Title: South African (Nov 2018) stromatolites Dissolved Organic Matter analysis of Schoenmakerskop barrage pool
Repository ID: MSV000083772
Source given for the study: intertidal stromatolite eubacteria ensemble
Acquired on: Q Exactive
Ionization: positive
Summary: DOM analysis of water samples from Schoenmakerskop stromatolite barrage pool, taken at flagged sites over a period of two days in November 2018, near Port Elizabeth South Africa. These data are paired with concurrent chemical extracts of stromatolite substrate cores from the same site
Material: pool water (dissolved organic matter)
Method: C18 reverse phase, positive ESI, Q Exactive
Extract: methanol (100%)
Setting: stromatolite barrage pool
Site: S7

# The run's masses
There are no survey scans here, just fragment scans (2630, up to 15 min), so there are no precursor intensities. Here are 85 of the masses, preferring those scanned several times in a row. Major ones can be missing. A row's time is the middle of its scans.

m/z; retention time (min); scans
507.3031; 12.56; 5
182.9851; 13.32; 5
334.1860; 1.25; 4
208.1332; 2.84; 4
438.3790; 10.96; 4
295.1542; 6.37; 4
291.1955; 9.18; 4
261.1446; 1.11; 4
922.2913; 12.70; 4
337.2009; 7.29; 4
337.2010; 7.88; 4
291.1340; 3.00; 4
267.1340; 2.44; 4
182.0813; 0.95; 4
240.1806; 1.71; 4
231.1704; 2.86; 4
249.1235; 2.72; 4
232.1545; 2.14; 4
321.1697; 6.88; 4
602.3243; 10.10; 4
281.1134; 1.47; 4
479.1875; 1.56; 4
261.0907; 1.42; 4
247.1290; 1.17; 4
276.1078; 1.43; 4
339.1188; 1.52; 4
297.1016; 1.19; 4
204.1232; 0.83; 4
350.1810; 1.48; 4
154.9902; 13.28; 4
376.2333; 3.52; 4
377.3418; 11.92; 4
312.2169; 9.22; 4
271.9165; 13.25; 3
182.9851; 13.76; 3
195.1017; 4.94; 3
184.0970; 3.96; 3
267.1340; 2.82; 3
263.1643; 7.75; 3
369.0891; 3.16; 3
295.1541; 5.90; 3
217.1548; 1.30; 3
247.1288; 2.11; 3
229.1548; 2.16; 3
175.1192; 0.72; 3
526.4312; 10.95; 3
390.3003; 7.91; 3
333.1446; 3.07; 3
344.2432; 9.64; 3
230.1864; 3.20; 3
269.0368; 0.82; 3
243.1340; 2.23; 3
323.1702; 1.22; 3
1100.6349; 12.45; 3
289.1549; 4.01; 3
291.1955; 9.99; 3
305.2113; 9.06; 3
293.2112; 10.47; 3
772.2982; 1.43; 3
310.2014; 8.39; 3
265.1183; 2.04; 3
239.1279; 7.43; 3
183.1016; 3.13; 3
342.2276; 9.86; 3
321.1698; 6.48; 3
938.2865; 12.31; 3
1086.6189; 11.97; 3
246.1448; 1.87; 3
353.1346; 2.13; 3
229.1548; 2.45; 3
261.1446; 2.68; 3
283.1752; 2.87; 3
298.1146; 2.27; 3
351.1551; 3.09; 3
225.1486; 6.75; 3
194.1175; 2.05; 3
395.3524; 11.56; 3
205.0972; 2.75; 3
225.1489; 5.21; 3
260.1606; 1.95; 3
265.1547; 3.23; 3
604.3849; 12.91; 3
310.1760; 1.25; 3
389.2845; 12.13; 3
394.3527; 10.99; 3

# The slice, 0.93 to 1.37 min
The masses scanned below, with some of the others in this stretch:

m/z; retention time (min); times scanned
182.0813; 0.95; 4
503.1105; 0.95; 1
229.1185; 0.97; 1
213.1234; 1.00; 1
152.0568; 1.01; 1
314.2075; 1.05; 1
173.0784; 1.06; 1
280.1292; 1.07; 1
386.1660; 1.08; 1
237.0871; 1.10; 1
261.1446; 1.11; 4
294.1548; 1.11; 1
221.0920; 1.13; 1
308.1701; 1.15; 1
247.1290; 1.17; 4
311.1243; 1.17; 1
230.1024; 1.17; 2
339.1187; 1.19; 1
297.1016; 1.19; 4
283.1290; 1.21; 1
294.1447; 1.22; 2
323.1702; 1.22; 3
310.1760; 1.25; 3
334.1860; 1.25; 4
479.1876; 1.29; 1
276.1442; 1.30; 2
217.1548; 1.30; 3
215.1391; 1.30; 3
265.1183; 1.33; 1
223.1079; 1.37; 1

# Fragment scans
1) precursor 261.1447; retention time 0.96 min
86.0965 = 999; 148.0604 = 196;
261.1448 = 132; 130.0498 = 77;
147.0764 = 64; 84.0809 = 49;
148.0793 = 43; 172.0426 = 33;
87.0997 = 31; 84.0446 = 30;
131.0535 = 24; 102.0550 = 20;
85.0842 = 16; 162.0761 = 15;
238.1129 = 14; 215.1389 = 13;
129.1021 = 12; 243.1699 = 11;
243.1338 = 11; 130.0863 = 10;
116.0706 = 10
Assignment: Putatively Leu-Glu (C11H20N2O5, [M+H]+): CC(C)CC(N)C(=O)NC(CCC(=O)O)C(=O)O The spectrum does not separate it from Isoleucylglutamate (CCC(C)C(N)C(=O)NC(CCC(=O)O)C(=O)O).
Peaks: m/z 84.0446 C4H6NO+; m/z 84.0809 C5H10N+; m/z 86.0965 C5H12N+; m/z 102.0550 C4H8NO2+; m/z 116.0706 C5H10NO2+; m/z 129.1021 C6H13N2O+; m/z 130.0498 C5H8NO3+; m/z 130.0863 C6H12NO2+; m/z 147.0764 C5H11N2O3+; m/z 148.0604 C5H10NO4+; m/z 162.0761 C6H12NO4+ (loss of C5H9NO); m/z 215.1389 C10H19N2O3+ (loss of CH2O2); m/z 243.1338 C11H19N2O4+ (loss of H2O); m/z 261.1448 C11H21N2O5+ precursor

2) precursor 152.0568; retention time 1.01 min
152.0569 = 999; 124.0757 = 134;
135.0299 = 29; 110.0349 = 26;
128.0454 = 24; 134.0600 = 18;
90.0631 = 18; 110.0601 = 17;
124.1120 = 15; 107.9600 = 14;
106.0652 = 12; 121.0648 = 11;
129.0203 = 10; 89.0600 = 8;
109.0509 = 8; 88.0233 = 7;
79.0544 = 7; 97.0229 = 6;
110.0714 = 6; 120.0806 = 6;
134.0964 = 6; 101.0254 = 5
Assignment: The ion is C5H6N5O+.

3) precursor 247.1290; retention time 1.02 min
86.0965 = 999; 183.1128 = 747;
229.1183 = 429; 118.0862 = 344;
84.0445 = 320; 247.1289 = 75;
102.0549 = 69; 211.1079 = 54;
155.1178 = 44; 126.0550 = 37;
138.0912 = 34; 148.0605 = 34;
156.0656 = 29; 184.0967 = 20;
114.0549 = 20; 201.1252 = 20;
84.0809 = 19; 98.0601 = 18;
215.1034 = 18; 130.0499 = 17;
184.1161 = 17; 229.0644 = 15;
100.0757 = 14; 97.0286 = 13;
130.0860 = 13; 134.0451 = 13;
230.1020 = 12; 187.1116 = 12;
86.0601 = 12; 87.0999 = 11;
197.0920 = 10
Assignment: C10H19N2O5+; most likely C10H18N2O5 as [M+H]+. No structure assigned. (p = 0.96).
Peaks: m/z 84.0445 C4H6NO+; m/z 86.0965 C5H12N+; m/z 102.0549 C4H8NO2+; m/z 118.0862 C5H12NO2+; m/z 155.1178 C8H15N2O+ (loss of C2H4O4); m/z 183.1128 C9H15N2O2+ (loss of CH2O2 + H2O); m/z 211.1079 C10H15N2O3+ (loss of 2 H2O); m/z 229.1183 C10H17N2O4+ (loss of H2O); m/z 247.1289 C10H19N2O5+ precursor
Candidates for C10H18N2O5 [M+H]+, with the chance of each: Ile-Asp, CCC(C)C(N)C(=O)NC(CC(=O)O)C(=O)O, p=0.14; Leu-Asp, CC(C)CC(N)C(=O)NC(CC(=O)O)C(=O)O, p=0.12; Asp-Ile, CCC(C)C(NC(=O)C(N)CC(=O)O)C(=O)O, p=0.03; something else, p=0.71

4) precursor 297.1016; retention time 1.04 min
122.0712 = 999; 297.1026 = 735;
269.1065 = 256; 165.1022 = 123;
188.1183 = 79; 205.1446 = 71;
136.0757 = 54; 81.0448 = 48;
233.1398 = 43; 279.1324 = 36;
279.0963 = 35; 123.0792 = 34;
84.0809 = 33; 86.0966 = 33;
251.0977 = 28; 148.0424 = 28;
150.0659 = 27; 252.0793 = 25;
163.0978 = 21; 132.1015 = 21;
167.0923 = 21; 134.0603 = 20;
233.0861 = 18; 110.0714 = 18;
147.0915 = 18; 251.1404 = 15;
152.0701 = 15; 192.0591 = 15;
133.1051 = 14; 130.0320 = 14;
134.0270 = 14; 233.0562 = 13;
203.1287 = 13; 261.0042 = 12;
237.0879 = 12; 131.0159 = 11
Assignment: The ion is C12H17N4O3S+. (p = 0.98). Likely class: Diazines.
Peaks: m/z 81.0448 C4H5N2+; m/z 122.0712 C6H8N3+; m/z 136.0757 C8H10NO+; m/z 165.1022 C9H13N2O+; m/z 188.1183 C11H14N3+; m/z 205.1446 C11H17N4+ (loss of CO3S); m/z 233.1398 C12H17N4O+ (loss of O2S); m/z 269.1065 C11H17N4O2S+ (loss of CO); m/z 297.1026 C12H17N4O3S+ precursor

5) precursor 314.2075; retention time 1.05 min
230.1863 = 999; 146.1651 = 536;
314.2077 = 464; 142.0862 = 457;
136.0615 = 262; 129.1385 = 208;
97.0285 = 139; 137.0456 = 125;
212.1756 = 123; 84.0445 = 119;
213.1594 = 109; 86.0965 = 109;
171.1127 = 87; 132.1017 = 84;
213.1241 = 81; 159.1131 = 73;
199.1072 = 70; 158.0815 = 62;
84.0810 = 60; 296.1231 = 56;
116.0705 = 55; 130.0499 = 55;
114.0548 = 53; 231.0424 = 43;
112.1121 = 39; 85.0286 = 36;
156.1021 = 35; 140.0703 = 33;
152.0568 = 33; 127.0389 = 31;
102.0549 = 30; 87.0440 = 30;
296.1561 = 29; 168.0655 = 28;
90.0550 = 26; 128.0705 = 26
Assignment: By mass alone: 171.1127 C8H15N2O2+, 159.1131 C7H15N2O2+, 158.0815 C7H12NO3+, 146.1651 C7H20N3+, 142.0862 C7H12NO2+, 136.0615 C5H6N5+, 132.1017 C6H14NO2+, 130.0499 C5H8NO3+, 129.1385 C7H17N2+, 116.0705 C5H10NO2+, 114.0548 C5H8NO2+, 97.0285 C5H5O2+, 86.0965 C5H12N+, 84.0810 C5H10N+, 84.0445 C4H6NO+. Ranked ion formulas (unconfirmed): C15H28N3O4+, score 0.47. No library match.

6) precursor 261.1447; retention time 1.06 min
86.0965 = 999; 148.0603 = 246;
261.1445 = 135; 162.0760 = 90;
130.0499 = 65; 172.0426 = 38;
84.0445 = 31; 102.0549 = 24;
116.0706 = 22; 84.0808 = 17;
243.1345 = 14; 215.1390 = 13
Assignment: Leu-Glu, C11H20N2O5, [M+H]+, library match (level 2). SMILES CC(C)CC(N)C(=O)NC(CCC(=O)O)C(=O)O The isomer Isoleucylglutamate (CCC(C)C(N)C(=O)NC(CCC(=O)O)C(=O)O) fits about as well.
Peaks: m/z 84.0445 C4H6NO+; m/z 84.0808 C5H10N+; m/z 86.0965 C5H12N+; m/z 102.0549 C4H8NO2+; m/z 116.0706 C5H10NO2+; m/z 130.0499 C5H8NO3+; m/z 148.0603 C5H10NO4+; m/z 162.0760 C6H12NO4+ (loss of C5H9NO); m/z 215.1390 C10H19N2O3+ (loss of CH2O2); m/z 243.1345 C11H19N2O4+ (loss of H2O); m/z 261.1445 C11H21N2O5+ precursor

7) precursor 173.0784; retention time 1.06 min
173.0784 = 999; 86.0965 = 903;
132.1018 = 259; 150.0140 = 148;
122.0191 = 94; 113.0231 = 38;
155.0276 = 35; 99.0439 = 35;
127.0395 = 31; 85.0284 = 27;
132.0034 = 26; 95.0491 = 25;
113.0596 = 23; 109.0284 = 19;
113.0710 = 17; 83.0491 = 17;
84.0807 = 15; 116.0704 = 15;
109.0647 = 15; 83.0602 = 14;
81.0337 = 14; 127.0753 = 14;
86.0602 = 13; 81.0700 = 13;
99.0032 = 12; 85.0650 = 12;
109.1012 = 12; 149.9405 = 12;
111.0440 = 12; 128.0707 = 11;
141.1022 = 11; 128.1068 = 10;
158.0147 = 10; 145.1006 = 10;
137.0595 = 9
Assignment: No confident formula. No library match.

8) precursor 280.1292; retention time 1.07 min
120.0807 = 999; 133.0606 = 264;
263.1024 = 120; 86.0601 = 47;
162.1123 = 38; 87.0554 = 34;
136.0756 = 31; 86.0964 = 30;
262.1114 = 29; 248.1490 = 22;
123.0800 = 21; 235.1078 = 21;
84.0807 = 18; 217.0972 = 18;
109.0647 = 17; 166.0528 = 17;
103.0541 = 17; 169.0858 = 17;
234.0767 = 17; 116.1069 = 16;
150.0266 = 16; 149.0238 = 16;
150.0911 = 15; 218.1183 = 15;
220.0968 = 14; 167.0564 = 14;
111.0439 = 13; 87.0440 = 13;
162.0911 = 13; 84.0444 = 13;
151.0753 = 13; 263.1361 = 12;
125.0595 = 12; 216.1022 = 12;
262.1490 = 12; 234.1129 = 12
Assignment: Tentatively Phe-Asn, NC(=O)CC(NC(=O)C(N)Cc1ccccc1)C(=O)O or a related isomer (C13H17N3O4, [M+H]+). (p = 0.69). Likely class: Carboxylic acids and derivatives.
Peaks: m/z 86.0601 C4H8NO+; m/z 120.0807 C8H10N+; m/z 133.0606 C4H9N2O3+; m/z 263.1024 C13H15N2O4+ (loss of NH3)

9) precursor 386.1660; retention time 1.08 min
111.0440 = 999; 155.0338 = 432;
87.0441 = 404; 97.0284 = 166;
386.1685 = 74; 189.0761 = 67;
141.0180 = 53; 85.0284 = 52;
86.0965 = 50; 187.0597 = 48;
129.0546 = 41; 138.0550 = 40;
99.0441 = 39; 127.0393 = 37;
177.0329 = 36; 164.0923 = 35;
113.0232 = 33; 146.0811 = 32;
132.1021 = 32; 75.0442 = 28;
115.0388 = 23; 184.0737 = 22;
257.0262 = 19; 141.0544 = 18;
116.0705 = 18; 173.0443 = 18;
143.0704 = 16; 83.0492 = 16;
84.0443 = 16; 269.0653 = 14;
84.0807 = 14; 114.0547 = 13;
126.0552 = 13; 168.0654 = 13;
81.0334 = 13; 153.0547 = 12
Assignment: C14H28NO11+; most likely C14H24O11 as [M+NH4]+. No structure assigned. (p = 0.87). Likely class: Organooxygen compounds.
Peaks: m/z 85.0284 C4H5O2+; m/z 87.0441 C4H7O2+; m/z 97.0284 C5H5O2+; m/z 111.0440 C6H7O2+; m/z 129.0546 C6H9O3+; m/z 141.0180 C6H5O4+; m/z 155.0338 C7H7O4+; m/z 187.0597 C8H11O5+; m/z 189.0761 C8H13O5+; m/z 386.1685 C14H28NO11+ precursor

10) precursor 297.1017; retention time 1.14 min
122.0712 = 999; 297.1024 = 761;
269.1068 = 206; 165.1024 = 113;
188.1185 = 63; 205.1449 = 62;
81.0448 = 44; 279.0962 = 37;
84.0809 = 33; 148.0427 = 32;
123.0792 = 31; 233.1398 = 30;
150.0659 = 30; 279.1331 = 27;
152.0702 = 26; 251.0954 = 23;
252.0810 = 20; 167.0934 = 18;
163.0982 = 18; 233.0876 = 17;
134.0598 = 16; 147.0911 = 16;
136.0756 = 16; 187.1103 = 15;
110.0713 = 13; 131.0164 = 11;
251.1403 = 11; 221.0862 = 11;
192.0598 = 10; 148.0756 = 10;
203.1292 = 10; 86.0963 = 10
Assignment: The ion is C12H17N4O3S+. (p = 0.98). Likely class: Diazines.
Peaks: m/z 81.0448 C4H5N2+; m/z 122.0712 C6H8N3+; m/z 165.1024 C9H13N2O+; m/z 188.1185 C11H14N3+; m/z 205.1449 C11H17N4+ (loss of CO3S); m/z 269.1068 C11H17N4O2S+ (loss of CO); m/z 297.1024 C12H17N4O3S+ precursor

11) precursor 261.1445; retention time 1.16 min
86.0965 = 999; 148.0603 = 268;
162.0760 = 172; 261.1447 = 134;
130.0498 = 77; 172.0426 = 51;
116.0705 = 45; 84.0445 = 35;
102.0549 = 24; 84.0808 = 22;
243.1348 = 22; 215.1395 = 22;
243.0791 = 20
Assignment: [M+H]+ of C11H20N2O5. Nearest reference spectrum Leu-Glu, CC(C)CC(N)C(=O)NC(CCC(=O)O)C(=O)O; the fit is partial, so an isomer is as likely. Alternative with the same formula: Isoleucylglutamate (CCC(C)C(N)C(=O)NC(CCC(=O)O)C(=O)O).
Peaks: m/z 84.0445 C4H6NO+; m/z 84.0808 C5H10N+; m/z 86.0965 C5H12N+; m/z 102.0549 C4H8NO2+; m/z 116.0705 C5H10NO2+; m/z 130.0498 C5H8NO3+; m/z 148.0603 C5H10NO4+; m/z 162.0760 C6H12NO4+ (loss of C5H9NO); m/z 215.1395 C10H19N2O3+ (loss of CH2O2); m/z 243.1348 C11H19N2O4+ (loss of H2O); m/z 261.1447 C11H21N2O5+ precursor

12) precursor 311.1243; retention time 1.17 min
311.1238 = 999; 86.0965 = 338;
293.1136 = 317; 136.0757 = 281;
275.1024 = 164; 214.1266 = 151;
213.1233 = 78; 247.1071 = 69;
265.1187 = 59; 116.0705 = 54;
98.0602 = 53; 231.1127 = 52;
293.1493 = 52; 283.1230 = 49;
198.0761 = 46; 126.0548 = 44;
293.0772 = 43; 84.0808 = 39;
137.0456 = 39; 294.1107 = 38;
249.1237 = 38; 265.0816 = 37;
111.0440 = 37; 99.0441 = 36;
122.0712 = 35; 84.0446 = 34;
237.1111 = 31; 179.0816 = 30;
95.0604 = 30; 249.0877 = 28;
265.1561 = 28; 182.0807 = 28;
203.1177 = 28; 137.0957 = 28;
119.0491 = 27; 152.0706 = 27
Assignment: Best ion formula, uncertain: C14H19N2O6+. (p = 0.57).
Peaks: m/z 84.0446 C4H6NO+; m/z 84.0808 C5H10N+; m/z 86.0965 C5H12N+; m/z 95.0604 C5H7N2+; m/z 98.0602 C5H8NO+; m/z 99.0441 C5H7O2+; m/z 111.0440 C6H7O2+; m/z 116.0705 C5H10NO2+; m/z 119.0491 C8H7O+; m/z 126.0548 C6H8NO2+; m/z 136.0757 C8H10NO+; m/z 137.0957 C9H13O+; m/z 152.0706 C8H10NO2+; m/z 179.0816 C9H11N2O2+; m/z 182.0807 C9H12NO3+; m/z 198.0761 C9H12NO4+; m/z 203.1177 C12H15N2O+; m/z 213.1233 C10H17N2O3+ (loss of C4H2O3); m/z 231.1127 C13H15N2O2+ (loss of CH4O4); m/z 237.1111 C13H17O4+ (loss of CH2N2O2); m/z 247.1071 C13H15N2O3+ (loss of CH2O2 + H2O); m/z 249.0877 C12H13N2O4+ (loss of C2H6O2); m/z 249.1237 C13H17N2O3+ (loss of CH2O3); m/z 265.0816 C12H13N2O5+ (loss of C2H6O); m/z 265.1187 C13H17N2O4+ (loss of CH2O2); m/z 275.1024 C14H15N2O4+ (loss of 2 H2O); m/z 293.1136 C14H17N2O5+ (loss of H2O); m/z 311.1238 C14H19N2O6+ precursor

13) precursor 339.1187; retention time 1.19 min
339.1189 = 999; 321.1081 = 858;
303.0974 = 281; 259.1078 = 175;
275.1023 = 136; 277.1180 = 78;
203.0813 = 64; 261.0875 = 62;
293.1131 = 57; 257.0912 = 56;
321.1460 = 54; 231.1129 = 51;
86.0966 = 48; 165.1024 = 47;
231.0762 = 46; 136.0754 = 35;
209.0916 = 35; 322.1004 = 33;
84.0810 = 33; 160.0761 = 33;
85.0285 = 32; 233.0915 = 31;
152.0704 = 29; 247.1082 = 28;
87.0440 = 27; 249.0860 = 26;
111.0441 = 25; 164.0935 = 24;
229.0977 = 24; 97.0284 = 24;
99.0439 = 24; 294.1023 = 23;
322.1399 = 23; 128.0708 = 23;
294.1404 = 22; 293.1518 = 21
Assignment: C15H19N2O7+; most likely C15H18N2O7 as [M+H]+. No structure assigned. (p = 0.70).
Peaks: m/z 86.0966 C5H12N+; m/z 136.0754 C8H10NO+; m/z 165.1024 C9H13N2O+; m/z 203.0813 C11H11N2O2+; m/z 209.0916 C10H13N2O3+; m/z 231.0762 C12H11N2O3+; m/z 231.1129 C13H15N2O2+; m/z 257.0912 C14H13N2O3+; m/z 259.1078 C14H15N2O3+ (loss of CH4O4); m/z 261.0875 C13H13N2O4+ (loss of C2H6O3); m/z 275.1023 C14H15N2O4+ (loss of CH2O2 + H2O); m/z 277.1180 C14H17N2O4+ (loss of CH2O3); m/z 293.1131 C14H17N2O5+ (loss of CH2O2); m/z 303.0974 C15H15N2O5+ (loss of 2 H2O); m/z 321.1081 C15H17N2O6+ (loss of H2O); m/z 339.1189 C15H19N2O7+ precursor

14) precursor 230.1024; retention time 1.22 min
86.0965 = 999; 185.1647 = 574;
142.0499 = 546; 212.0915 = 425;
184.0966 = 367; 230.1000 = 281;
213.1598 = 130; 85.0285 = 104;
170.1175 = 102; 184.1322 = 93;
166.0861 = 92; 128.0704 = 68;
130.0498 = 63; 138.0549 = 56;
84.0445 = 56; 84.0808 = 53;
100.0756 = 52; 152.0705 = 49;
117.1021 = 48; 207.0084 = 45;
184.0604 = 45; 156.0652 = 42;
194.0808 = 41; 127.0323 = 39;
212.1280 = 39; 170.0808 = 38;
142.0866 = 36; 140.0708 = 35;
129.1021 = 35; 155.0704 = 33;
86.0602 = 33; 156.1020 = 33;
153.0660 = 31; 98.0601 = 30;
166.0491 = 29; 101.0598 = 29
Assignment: The ion is C10H16NO5+. (p = 0.99).
Peaks: m/z 84.0445 C4H6NO+; m/z 84.0808 C5H10N+; m/z 85.0285 C4H5O2+; m/z 86.0965 C5H12N+; m/z 100.0756 C5H10NO+; m/z 128.0704 C6H10NO2+; m/z 130.0498 C5H8NO3+; m/z 138.0549 C7H8NO2+ (loss of C3H8O3); m/z 142.0499 C6H8NO3+ (loss of C4H8O2); m/z 152.0705 C8H10NO2+ (loss of C2H6O3); m/z 156.0652 C7H10NO3+ (loss of C3H6O2); m/z 166.0861 C9H12NO2+ (loss of CH2O2 + H2O); m/z 184.0604 C8H10NO4+ (loss of C2H6O); m/z 184.0966 C9H14NO3+ (loss of CH2O2); m/z 194.0808 C10H12NO3+ (loss of 2 H2O); m/z 212.0915 C10H14NO4+ (loss of H2O); m/z 230.1000 C10H16NO5+ precursor

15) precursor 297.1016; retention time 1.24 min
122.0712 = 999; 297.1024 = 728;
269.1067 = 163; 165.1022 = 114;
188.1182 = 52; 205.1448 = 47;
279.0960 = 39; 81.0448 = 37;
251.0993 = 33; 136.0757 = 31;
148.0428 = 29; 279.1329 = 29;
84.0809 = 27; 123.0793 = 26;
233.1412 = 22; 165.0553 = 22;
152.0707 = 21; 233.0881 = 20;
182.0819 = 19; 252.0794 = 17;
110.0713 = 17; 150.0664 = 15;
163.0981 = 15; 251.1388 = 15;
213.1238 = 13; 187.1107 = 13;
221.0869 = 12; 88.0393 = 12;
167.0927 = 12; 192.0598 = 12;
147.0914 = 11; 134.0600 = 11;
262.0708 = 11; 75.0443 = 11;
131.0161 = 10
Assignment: The ion is C12H17N4O3S+. (p = 0.98). Likely class: Diazines.
Peaks: m/z 122.0712 C6H8N3+; m/z 165.1022 C9H13N2O+; m/z 188.1182 C11H14N3+; m/z 205.1448 C11H17N4+ (loss of CO3S); m/z 269.1067 C11H17N4O2S+ (loss of CO); m/z 297.1024 C12H17N4O3S+ precursor

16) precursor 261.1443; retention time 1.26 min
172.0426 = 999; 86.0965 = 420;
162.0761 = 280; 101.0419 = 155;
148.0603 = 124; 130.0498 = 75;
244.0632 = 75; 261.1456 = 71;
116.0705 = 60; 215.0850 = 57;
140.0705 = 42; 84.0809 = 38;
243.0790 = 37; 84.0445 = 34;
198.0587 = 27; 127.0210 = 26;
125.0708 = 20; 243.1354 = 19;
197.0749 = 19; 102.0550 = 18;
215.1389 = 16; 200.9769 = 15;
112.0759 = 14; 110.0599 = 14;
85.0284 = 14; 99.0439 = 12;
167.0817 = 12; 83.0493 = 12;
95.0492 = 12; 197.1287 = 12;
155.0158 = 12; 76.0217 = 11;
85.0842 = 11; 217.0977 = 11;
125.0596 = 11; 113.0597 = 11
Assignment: Best ion formula, uncertain: C11H21N2O5+. A better scan would help confirm this.

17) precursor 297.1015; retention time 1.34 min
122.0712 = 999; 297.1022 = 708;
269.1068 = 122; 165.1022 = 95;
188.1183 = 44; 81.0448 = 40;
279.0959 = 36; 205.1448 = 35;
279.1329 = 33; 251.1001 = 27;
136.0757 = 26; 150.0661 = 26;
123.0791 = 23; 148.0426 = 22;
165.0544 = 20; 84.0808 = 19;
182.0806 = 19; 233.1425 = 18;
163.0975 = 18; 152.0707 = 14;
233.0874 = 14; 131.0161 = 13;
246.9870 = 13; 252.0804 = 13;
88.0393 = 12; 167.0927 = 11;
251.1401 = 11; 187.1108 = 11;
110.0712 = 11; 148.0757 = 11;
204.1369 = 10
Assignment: The ion is C12H17N4O3S+. (p = 0.98).
Peaks: m/z 81.0448 C4H5N2+; m/z 122.0712 C6H8N3+; m/z 165.1022 C9H13N2O+; m/z 188.1183 C11H14N3+; m/z 269.1068 C11H17N4O2S+ (loss of CO); m/z 297.1022 C12H17N4O3S+ precursor

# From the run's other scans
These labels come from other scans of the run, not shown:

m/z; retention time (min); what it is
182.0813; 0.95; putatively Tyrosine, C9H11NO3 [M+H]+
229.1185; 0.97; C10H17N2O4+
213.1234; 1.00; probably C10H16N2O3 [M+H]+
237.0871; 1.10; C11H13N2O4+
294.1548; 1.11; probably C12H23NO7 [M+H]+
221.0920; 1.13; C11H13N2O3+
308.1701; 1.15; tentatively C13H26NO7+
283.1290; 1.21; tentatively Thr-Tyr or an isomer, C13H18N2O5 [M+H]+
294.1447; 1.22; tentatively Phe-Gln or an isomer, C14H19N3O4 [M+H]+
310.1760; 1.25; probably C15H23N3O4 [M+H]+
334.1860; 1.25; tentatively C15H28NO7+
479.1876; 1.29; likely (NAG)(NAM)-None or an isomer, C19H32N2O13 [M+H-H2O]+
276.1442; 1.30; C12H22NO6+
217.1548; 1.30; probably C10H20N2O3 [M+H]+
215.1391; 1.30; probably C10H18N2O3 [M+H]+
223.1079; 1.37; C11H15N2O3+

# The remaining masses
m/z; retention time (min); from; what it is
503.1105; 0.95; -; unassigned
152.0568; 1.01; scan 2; probably C5H6N5O+
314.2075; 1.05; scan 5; unassigned
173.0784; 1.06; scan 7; unassigned
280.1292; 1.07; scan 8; tentatively Phe-Asn or an isomer, C13H17N3O4 [M+H]+
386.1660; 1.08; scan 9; probably C14H24O11 [M+NH4]+
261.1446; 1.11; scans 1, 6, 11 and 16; putatively Leu-Glu or an isomer, C11H20N2O5 [M+H]+
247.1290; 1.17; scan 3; probably C10H18N2O5 [M+H]+
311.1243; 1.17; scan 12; tentatively C14H19N2O6+
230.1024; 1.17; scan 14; C10H16NO5+
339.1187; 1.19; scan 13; probably C15H18N2O7 [M+H]+
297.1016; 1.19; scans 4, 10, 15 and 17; C12H17N4O3S+
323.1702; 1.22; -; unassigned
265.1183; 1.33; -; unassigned